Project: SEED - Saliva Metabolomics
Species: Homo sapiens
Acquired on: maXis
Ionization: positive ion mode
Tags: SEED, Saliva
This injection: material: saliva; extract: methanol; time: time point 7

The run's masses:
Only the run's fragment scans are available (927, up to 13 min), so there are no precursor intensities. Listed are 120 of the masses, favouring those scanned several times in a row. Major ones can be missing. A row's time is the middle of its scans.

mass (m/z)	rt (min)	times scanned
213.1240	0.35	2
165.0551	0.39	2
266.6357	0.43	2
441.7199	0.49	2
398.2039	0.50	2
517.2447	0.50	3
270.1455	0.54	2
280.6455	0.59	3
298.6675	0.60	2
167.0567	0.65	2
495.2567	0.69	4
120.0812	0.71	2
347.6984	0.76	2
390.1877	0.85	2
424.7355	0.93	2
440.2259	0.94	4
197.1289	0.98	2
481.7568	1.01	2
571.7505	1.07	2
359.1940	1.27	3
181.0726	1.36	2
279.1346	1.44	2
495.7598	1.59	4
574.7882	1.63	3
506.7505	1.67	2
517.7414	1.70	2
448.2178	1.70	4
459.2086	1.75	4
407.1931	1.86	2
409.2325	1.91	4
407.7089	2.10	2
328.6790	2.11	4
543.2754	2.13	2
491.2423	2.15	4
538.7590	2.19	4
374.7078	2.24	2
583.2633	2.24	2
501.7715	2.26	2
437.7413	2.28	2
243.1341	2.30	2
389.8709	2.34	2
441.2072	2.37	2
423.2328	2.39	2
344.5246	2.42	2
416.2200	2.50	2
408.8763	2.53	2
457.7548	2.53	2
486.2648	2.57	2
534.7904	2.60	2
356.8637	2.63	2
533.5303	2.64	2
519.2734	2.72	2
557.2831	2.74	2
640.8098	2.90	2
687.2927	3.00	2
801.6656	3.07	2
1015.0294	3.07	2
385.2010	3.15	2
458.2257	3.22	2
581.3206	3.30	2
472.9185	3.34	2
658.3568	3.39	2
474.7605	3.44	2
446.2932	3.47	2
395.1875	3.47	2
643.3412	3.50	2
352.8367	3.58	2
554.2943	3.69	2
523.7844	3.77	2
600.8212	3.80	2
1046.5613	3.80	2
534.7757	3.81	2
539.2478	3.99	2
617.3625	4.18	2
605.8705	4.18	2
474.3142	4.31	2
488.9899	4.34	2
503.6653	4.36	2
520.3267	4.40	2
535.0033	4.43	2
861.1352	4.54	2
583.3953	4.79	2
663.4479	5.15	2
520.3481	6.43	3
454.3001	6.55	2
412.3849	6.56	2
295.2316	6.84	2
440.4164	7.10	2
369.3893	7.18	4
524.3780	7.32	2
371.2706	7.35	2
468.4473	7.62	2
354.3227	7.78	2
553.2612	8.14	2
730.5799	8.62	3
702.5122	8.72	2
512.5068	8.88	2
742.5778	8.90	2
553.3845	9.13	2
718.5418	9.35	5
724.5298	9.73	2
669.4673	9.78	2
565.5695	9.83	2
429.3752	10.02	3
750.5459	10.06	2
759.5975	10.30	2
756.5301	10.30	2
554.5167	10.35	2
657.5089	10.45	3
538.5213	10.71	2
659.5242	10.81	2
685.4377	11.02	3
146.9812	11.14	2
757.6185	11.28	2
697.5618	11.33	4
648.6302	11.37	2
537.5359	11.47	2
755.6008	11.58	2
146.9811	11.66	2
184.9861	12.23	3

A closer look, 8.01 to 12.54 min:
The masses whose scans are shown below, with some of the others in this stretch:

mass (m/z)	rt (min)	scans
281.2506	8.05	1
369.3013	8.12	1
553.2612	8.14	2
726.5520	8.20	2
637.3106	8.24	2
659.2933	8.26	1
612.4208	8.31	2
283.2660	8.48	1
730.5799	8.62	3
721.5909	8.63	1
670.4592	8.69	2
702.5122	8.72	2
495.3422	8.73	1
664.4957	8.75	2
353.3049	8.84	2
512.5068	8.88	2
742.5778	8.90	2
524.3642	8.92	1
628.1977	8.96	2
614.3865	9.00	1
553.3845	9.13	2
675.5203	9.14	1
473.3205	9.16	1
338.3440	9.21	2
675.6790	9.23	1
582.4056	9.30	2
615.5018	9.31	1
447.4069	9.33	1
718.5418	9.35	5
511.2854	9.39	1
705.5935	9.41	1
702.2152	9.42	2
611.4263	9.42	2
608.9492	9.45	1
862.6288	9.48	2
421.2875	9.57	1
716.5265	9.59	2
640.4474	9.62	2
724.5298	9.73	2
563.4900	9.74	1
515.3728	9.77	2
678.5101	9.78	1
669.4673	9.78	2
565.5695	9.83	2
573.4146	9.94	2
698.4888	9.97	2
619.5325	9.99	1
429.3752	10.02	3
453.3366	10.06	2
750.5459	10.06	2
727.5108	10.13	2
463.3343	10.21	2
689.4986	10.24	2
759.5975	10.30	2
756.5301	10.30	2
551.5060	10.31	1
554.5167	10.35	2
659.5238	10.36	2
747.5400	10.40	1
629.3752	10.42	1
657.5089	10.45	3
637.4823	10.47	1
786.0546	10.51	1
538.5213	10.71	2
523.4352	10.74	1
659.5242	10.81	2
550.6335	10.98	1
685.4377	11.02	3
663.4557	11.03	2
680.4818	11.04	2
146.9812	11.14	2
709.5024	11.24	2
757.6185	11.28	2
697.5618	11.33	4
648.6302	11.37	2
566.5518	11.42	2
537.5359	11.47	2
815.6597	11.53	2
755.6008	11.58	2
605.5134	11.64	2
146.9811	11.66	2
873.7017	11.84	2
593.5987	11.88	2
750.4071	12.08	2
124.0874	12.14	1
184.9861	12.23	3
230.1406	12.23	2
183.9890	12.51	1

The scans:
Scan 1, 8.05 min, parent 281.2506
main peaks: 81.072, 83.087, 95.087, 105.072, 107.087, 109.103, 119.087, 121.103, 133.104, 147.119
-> No confident match or formula.

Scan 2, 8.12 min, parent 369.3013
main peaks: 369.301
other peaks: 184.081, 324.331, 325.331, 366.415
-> Best ion formula, uncertain: C22H41O4+.

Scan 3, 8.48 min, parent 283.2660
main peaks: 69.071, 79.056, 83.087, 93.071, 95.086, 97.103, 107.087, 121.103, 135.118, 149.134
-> Low-mass fragments fit 95.086 C7H11+, 69.071 C5H9+.

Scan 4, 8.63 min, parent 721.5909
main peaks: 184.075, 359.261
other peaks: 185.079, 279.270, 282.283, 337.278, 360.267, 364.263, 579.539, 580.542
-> Likely formula C39H81N2O7P ([M+H]+, ion C39H82N2O7P+). Estimated probability 0.80.
Fragment ions: 184.075: C5H15NO4P+

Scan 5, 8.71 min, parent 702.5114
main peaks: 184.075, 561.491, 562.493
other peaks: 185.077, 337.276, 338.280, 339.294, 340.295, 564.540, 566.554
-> The ion is C38H73NO8P+. Estimated probability 0.97.
Fragment ions: 561.491: C36H65O4+ | 339.294: C24H37N+• | 337.276: C21H37O3+ | 184.075: C5H15NO4P+

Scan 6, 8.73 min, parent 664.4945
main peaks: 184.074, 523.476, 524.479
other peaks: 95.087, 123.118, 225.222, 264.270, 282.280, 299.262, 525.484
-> The ion is C35H71NO8P+. Estimated probability 1.00.
Fragment ions: 523.476: C33H63O4+ | 299.262: C21H33N+• | 282.280: C18H36NO+ | 264.270: C18H34N+ | 225.222: C15H29O+ | 184.074: C5H15NO4P+ | 123.118: C9H15+

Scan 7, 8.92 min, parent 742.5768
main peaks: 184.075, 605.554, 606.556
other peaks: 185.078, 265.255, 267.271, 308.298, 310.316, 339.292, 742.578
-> [M+H]+ of PC O-34:3, C42H80NO7P (rule-based lipid annotation). Only the total of carbons and double bonds is known.
Fragment ions: 742.578: C42H81NO7P+ (precursor) | 605.554: C39H73O4+ | 184.075: C5H15NO4P+

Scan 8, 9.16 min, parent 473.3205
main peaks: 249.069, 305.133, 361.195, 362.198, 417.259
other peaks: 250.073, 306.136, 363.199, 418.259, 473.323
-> Likely formula C29H45O3P ([M+H]+, ion C29H46O3P+). Estimated probability 0.94. Class: Benzene and substituted derivatives.
Fragment ions: 473.323: C29H46O3P+ (precursor) | 361.195: C21H30O3P+ | 305.133: C17H22O3P+ | 249.069: C13H14O3P+
Structure candidates for C29H45O3P [M+H]+, most likely first: CC(C)(C)c1ccc(OP(C)(=O)Oc2ccc(C(C)(C)C)cc2C(C)(C)C)c(C(C)(C)C)c1 0.25 | bis(2,4-ditert-butylphenyl) methyl phosphite, COP(Oc1ccc(C(C)(C)C)cc1C(C)(C)C)Oc1ccc(C(C)(C)C)cc1C(C)(C)C 0.14 | Cc1cc(C(C)(C)C)c(OP(O)Oc2ccc(C(C)(C)C)cc2C(C)(C)C)c(C(C)(C)C)c1 0.11 | other 0.50

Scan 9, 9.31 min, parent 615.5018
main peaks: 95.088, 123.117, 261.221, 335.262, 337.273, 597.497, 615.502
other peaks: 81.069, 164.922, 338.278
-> Low-mass fragments fit 123.117 C9H15+.

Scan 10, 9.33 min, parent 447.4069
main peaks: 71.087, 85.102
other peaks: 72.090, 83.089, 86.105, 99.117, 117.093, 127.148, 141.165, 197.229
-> Low-mass fragments fit 141.165 C10H21+, 127.148 C9H19+, 99.117 C7H15+.

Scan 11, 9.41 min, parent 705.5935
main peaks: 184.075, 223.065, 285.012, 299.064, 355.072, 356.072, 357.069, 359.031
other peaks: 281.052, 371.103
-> Fragments are those of a sphingomyelin. Mass fits SM 34:0;O2, C39H81N2O6P, as [M+H]+.
Fragment ions: 184.075: C5H15NO4P+

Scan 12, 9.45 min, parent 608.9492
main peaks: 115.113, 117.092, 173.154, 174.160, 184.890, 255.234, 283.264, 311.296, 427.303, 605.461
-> Low-mass fragments fit 117.092 C6H13O2+, 115.113 C7H15O+.

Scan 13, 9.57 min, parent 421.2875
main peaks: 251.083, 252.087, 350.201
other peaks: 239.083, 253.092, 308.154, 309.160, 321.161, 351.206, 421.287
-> Likely formula C27H36N2O2 ([M+H]+, ion C27H37N2O2+). Estimated probability 0.99.
Fragment ions: 421.287: C27H37N2O2+ (precursor) | 350.201: C22H26N2O2+• | 309.160: C19H21N2O2+ | 251.083: C15H11N2O2+
Structure candidates for C27H36N2O2 [M+H]+, most likely first: 1-(2-ethylhexylamino)-4-(pentylamino)anthracene-9,10-dione, CCCCCNc1ccc(NCC(CC)CCCC)c2c1C(=O)c1ccccc1C2=O 0.10 | CCCCCCCCNc1ccc(NCCCCC)c2c1C(=O)c1ccccc1C2=O (in silico) 0.09 | CCCCC(CC)CNc1ccc(NCCC(C)C)c2c1C(=O)c1ccccc1C2=O 0.09 | other 0.72

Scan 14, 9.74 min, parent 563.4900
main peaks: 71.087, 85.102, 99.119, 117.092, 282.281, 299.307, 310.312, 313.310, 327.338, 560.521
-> Low-mass fragments fit 117.092 C6H13O2+, 85.102 C6H13+.

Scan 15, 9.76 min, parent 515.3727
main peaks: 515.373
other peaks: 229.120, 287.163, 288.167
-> Likely formula C30H52O5 ([M+Na]+, ion C30H52NaO5+). Estimated probability 0.72.
Fragment ions: 515.373: C30H52NaO5+ (precursor) | 287.163: C16H24NaO3+ | 229.120: C13H18NaO2+
Structure candidates for C30H52O5 [M+Na]+, most likely first: 2-[2-(2-phenylmethoxypropoxy)propoxy]propyl tetradecanoate, CCCCCCCCCCCCCC(=O)OCC(C)OCC(C)OCC(C)OCc1ccccc1 0.13 | CCCCCCCCCCCCCC(=O)OC1CCC2(CO2)C(C2(C)OC2CC=C(C)C)C1OC (in silico) 0.12 | other 0.75

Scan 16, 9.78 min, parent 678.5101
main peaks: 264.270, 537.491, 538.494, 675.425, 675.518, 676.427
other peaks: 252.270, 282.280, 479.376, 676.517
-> Level 3: PE 31:0 | C36H72NO8P | [M+H]+.
Fragment ions: 537.491: C34H65O4+ | 282.280: C18H36NO+ | 264.270: C18H34N+ | 252.270: C17H34N+

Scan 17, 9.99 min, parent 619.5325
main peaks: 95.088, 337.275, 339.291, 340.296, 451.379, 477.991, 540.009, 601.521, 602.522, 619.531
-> Likely formula C39H70O5 ([M+H]+, ion C39H71O5+). Estimated probability 0.97.
Fragment ions: 619.531: C39H71O5+ (precursor) | 601.521: C39H69O4+ (loss of H2O) | 451.379: C28H51O4+ | 339.291: C21H39O3+ | 337.275: C21H37O3+

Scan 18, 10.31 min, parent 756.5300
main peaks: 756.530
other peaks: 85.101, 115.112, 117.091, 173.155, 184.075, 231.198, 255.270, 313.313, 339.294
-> Low-mass fragments fit 173.155 C10H21O2+, 115.112 C7H15O+, 85.101 C6H13+.

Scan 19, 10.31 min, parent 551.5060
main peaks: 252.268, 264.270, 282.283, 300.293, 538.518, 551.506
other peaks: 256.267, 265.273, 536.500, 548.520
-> No confident match or formula.

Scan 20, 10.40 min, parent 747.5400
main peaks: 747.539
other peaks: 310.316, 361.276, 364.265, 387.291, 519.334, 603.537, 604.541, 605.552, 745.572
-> No annotation.

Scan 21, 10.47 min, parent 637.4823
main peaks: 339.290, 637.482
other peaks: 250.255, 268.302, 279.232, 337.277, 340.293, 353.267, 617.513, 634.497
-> Unassigned.

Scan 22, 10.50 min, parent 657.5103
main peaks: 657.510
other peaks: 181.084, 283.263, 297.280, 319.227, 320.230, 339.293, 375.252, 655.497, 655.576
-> Best ion formula, uncertain: C39H70NaO6+.
Fragment ions: 657.510: C39H70NaO6+ (precursor) | 375.252: C21H36NaO4+ | 297.280: C19H37O2+ | 181.084: C8H14NaO3+

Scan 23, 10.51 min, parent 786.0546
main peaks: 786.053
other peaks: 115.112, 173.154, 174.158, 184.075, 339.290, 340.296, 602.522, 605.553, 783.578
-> Low-mass fragments fit 173.154 C10H21O2+, 115.112 C7H15O+.

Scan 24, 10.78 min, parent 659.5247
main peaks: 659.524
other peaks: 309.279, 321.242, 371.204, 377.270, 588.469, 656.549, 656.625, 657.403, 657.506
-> The ion is C39H72NaO6+. This scan alone may not settle the call.

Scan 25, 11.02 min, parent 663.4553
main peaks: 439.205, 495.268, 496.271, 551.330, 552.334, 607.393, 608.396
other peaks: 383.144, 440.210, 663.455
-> Neutral formula C42H63O4P ([M+H]+); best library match Tris(2,4-di-tert-butylphenyl)phosphate, SMILES CC(C)(C)c1ccc(OP(=O)(Oc2ccc(C(C)(C)C)cc2C(C)(C)C)Oc2ccc(C(C)(C)C)cc2C(C)(C)C)c(C(C)(C)C)c1.
Fragment ions: 663.455: C42H64O4P+ (precursor) | 607.393: C38H56O4P+ (loss of C4H8) | 551.330: C34H48O4P+ | 495.268: C30H40O4P+ | 439.205: C26H32O4P+ | 383.144: C22H24O4P+

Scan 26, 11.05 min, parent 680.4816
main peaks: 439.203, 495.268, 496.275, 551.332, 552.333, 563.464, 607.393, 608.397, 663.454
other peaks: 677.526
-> Elutes with scan 25, and together they fit one molecule, C42H63O4P, as [M+H]+ there and [M+NH4]+ here. [M+NH4]+ of C42H63O4P, probably Tris(2,4-di-tert-butylphenyl)phosphate, CC(C)(C)c1ccc(OP(=O)(Oc2ccc(C(C)(C)C)cc2C(C)(C)C)Oc2ccc(C(C)(C)C)cc2C(C)(C)C)c(C(C)(C)C)c1. Estimated probability 0.79.
Fragment ions: 663.454: C42H64O4P+ (loss of NH3) | 607.393: C38H56O4P+ (loss of C4H11N) | 551.332: C34H48O4P+ | 496.275: C30H41O4P+• | 495.268: C30H40O4P+ | 439.203: C26H32O4P+
Structure candidates for C42H63O4P [M+NH4]+, most likely first: Tris(2,4-di-tert-butylphenyl)phosphate, CC(C)(C)c1ccc(OP(=O)(Oc2ccc(C(C)(C)C)cc2C(C)(C)C)Oc2ccc(C(C)(C)C)cc2C(C)(C)C)c(C(C)(C)C)c1 0.79 | other 0.21

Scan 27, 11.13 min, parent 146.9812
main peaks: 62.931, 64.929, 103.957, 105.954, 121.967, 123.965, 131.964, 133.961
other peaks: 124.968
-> Likely inorganic or metal-containing ion. Estimated probability 0.80.

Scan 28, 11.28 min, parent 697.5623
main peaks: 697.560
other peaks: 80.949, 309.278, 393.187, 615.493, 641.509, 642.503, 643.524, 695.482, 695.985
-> Likely inorganic or metal-containing ion. Estimated probability 0.65.

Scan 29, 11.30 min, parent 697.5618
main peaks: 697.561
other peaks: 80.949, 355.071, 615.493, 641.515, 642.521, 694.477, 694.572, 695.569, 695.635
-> Likely inorganic or metal-containing ion. Estimated probability 0.65.

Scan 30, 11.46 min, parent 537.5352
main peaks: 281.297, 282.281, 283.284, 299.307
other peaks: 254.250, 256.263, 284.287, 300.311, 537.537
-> Tentatively N-[2-(hexadecanoylamino)ethyl]hexadecanamide, CCCCCCCCCCCCCCCC(=O)NCCNC(=O)CCCCCCCCCCCCCCC or a related isomer (C34H68N2O2, [M+H]+). Estimated probability 0.68.
Fragment ions: 537.537: C34H69N2O2+ (precursor) | 299.307: C18H39N2O+ | 282.281: C18H36NO+ | 281.297: C18H37N2+

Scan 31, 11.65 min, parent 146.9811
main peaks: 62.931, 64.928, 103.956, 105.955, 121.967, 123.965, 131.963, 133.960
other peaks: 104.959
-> Likely inorganic or metal-containing ion. Estimated probability 0.80.

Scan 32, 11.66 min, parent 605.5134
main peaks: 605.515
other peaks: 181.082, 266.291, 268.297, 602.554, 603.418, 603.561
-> Likely inorganic or metal-containing ion. This scan alone may not settle the call. Estimated probability 0.78.

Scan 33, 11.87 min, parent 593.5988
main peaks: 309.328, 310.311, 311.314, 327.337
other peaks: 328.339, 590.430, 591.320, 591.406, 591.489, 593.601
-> Likely CCCCCCCCCCCCCCCCCC(=O)NCCNC(=O)CCCCCCCCCCCCCCCCC or a close isomer (C38H76N2O2, [M+H]+). Estimated probability 0.75.
Fragment ions: 593.601: C38H77N2O2+ (precursor) | 327.337: C20H43N2O+ | 310.311: C20H40NO+ | 309.328: C20H41N2+

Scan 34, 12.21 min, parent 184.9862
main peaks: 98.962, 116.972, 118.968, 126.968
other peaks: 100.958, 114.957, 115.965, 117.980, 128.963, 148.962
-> Likely inorganic or metal-containing ion. Estimated probability 0.80.

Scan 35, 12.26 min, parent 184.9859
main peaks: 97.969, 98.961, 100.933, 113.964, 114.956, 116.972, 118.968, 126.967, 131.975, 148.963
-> Likely inorganic or metal-containing ion. Estimated probability 0.80.

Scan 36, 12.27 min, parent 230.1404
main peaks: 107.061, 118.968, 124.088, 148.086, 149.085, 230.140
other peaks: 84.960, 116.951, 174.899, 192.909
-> Best ion formula, uncertain: C12H16N5+.

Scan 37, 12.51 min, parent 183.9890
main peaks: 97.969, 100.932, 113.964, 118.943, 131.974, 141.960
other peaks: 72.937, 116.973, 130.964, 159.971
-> Likely inorganic or metal-containing ion. Estimated probability 0.80.

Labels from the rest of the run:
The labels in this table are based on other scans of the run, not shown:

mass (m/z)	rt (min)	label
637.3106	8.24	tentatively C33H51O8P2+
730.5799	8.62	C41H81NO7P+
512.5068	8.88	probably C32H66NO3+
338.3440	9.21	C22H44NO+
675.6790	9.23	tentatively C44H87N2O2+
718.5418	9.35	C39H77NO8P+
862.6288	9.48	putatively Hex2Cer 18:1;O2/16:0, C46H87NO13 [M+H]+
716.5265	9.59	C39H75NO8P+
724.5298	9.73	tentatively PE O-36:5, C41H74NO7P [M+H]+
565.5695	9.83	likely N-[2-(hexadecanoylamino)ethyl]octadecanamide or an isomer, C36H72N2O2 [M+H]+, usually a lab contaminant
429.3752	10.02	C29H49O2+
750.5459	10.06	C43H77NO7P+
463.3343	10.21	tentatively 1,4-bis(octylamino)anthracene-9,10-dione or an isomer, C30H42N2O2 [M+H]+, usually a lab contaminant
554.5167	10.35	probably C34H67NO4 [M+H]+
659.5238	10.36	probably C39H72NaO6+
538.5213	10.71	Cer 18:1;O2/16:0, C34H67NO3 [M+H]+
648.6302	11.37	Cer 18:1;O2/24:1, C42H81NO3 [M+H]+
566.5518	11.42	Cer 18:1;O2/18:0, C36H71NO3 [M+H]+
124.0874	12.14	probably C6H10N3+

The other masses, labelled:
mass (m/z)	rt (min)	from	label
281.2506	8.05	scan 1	unknown
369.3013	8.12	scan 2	tentatively C22H41O4+
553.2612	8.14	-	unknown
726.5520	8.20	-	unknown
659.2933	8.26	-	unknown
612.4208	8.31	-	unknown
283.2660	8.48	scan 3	unknown
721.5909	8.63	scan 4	probably C39H81N2O7P [M+H]+
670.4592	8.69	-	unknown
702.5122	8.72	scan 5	C38H73NO8P+
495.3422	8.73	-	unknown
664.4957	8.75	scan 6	C35H71NO8P+
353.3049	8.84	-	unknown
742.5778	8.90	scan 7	PC O-34:3, C42H80NO7P [M+H]+
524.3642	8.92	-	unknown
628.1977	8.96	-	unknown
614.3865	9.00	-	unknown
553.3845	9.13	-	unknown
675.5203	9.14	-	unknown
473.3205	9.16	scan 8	probably C29H45O3P [M+H]+
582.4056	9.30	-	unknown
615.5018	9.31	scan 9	unknown
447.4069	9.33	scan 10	unknown
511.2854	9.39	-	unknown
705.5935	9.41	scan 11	SM 34:0;O2, C39H81N2O6P [M+H]+
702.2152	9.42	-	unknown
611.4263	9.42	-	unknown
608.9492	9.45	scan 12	unknown
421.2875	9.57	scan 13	probably C27H36N2O2 [M+H]+
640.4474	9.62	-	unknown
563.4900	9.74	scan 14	unknown
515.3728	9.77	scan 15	probably C30H52O5 [M+Na]+
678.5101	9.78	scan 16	PE 31:0, C36H72NO8P [M+H]+
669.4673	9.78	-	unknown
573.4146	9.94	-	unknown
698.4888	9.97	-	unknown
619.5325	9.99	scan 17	probably C39H70O5 [M+H]+
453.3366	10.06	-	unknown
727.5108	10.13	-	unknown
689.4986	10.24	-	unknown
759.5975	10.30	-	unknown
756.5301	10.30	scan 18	unknown
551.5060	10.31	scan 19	unknown
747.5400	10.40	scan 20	unknown
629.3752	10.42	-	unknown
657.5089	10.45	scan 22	tentatively C39H70NaO6+
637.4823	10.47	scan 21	unknown
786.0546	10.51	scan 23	unknown
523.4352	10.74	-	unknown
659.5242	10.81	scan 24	probably C39H72NaO6+
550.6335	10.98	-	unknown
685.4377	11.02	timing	probably [M+Na]+ of the molecule that gives 663.4557 (putatively Tris(2,4-di-tert-butylphenyl)phosphate), usually a lab contaminant
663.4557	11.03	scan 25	putatively Tris(2,4-di-tert-butylphenyl)phosphate, C42H63O4P [M+H]+, usually a lab contaminant
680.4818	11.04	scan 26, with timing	probably [M+NH4]+ of the molecule that gives 663.4557 (putatively Tris(2,4-di-tert-butylphenyl)phosphate), usually a lab contaminant
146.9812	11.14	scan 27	probably an inorganic or metal-containing ion
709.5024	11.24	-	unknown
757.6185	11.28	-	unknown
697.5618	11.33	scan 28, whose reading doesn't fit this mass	unknown
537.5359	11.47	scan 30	tentatively N-[2-(hexadecanoylamino)ethyl]hexadecanamide or an isomer, C34H68N2O2 [M+H]+, usually a lab contaminant
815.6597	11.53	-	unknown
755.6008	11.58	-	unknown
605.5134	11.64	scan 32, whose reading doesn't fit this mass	unknown
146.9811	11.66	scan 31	probably an inorganic or metal-containing ion
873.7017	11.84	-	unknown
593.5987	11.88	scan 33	likely CCCCCCCCCCCCCCCCCC(=O)NCCNC(=O)CCCCCCCCCCCCCCCCC or an isomer, C38H76N2O2 [M+H]+, usually a lab contaminant
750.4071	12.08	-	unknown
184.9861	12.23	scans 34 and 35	probably an inorganic or metal-containing ion
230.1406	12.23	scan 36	tentatively C12H16N5+
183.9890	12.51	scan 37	probably an inorganic or metal-containing ion

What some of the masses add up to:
- At 11.03 min, 3 masses probably come from one molecule, putatively Tris(2,4-di-tert-butylphenyl)phosphate (C42H63O4P), usually a lab contaminant: 663.4557 [M+H]+, 685.4377 [M+Na]+ and 680.4818 [M+NH4]+.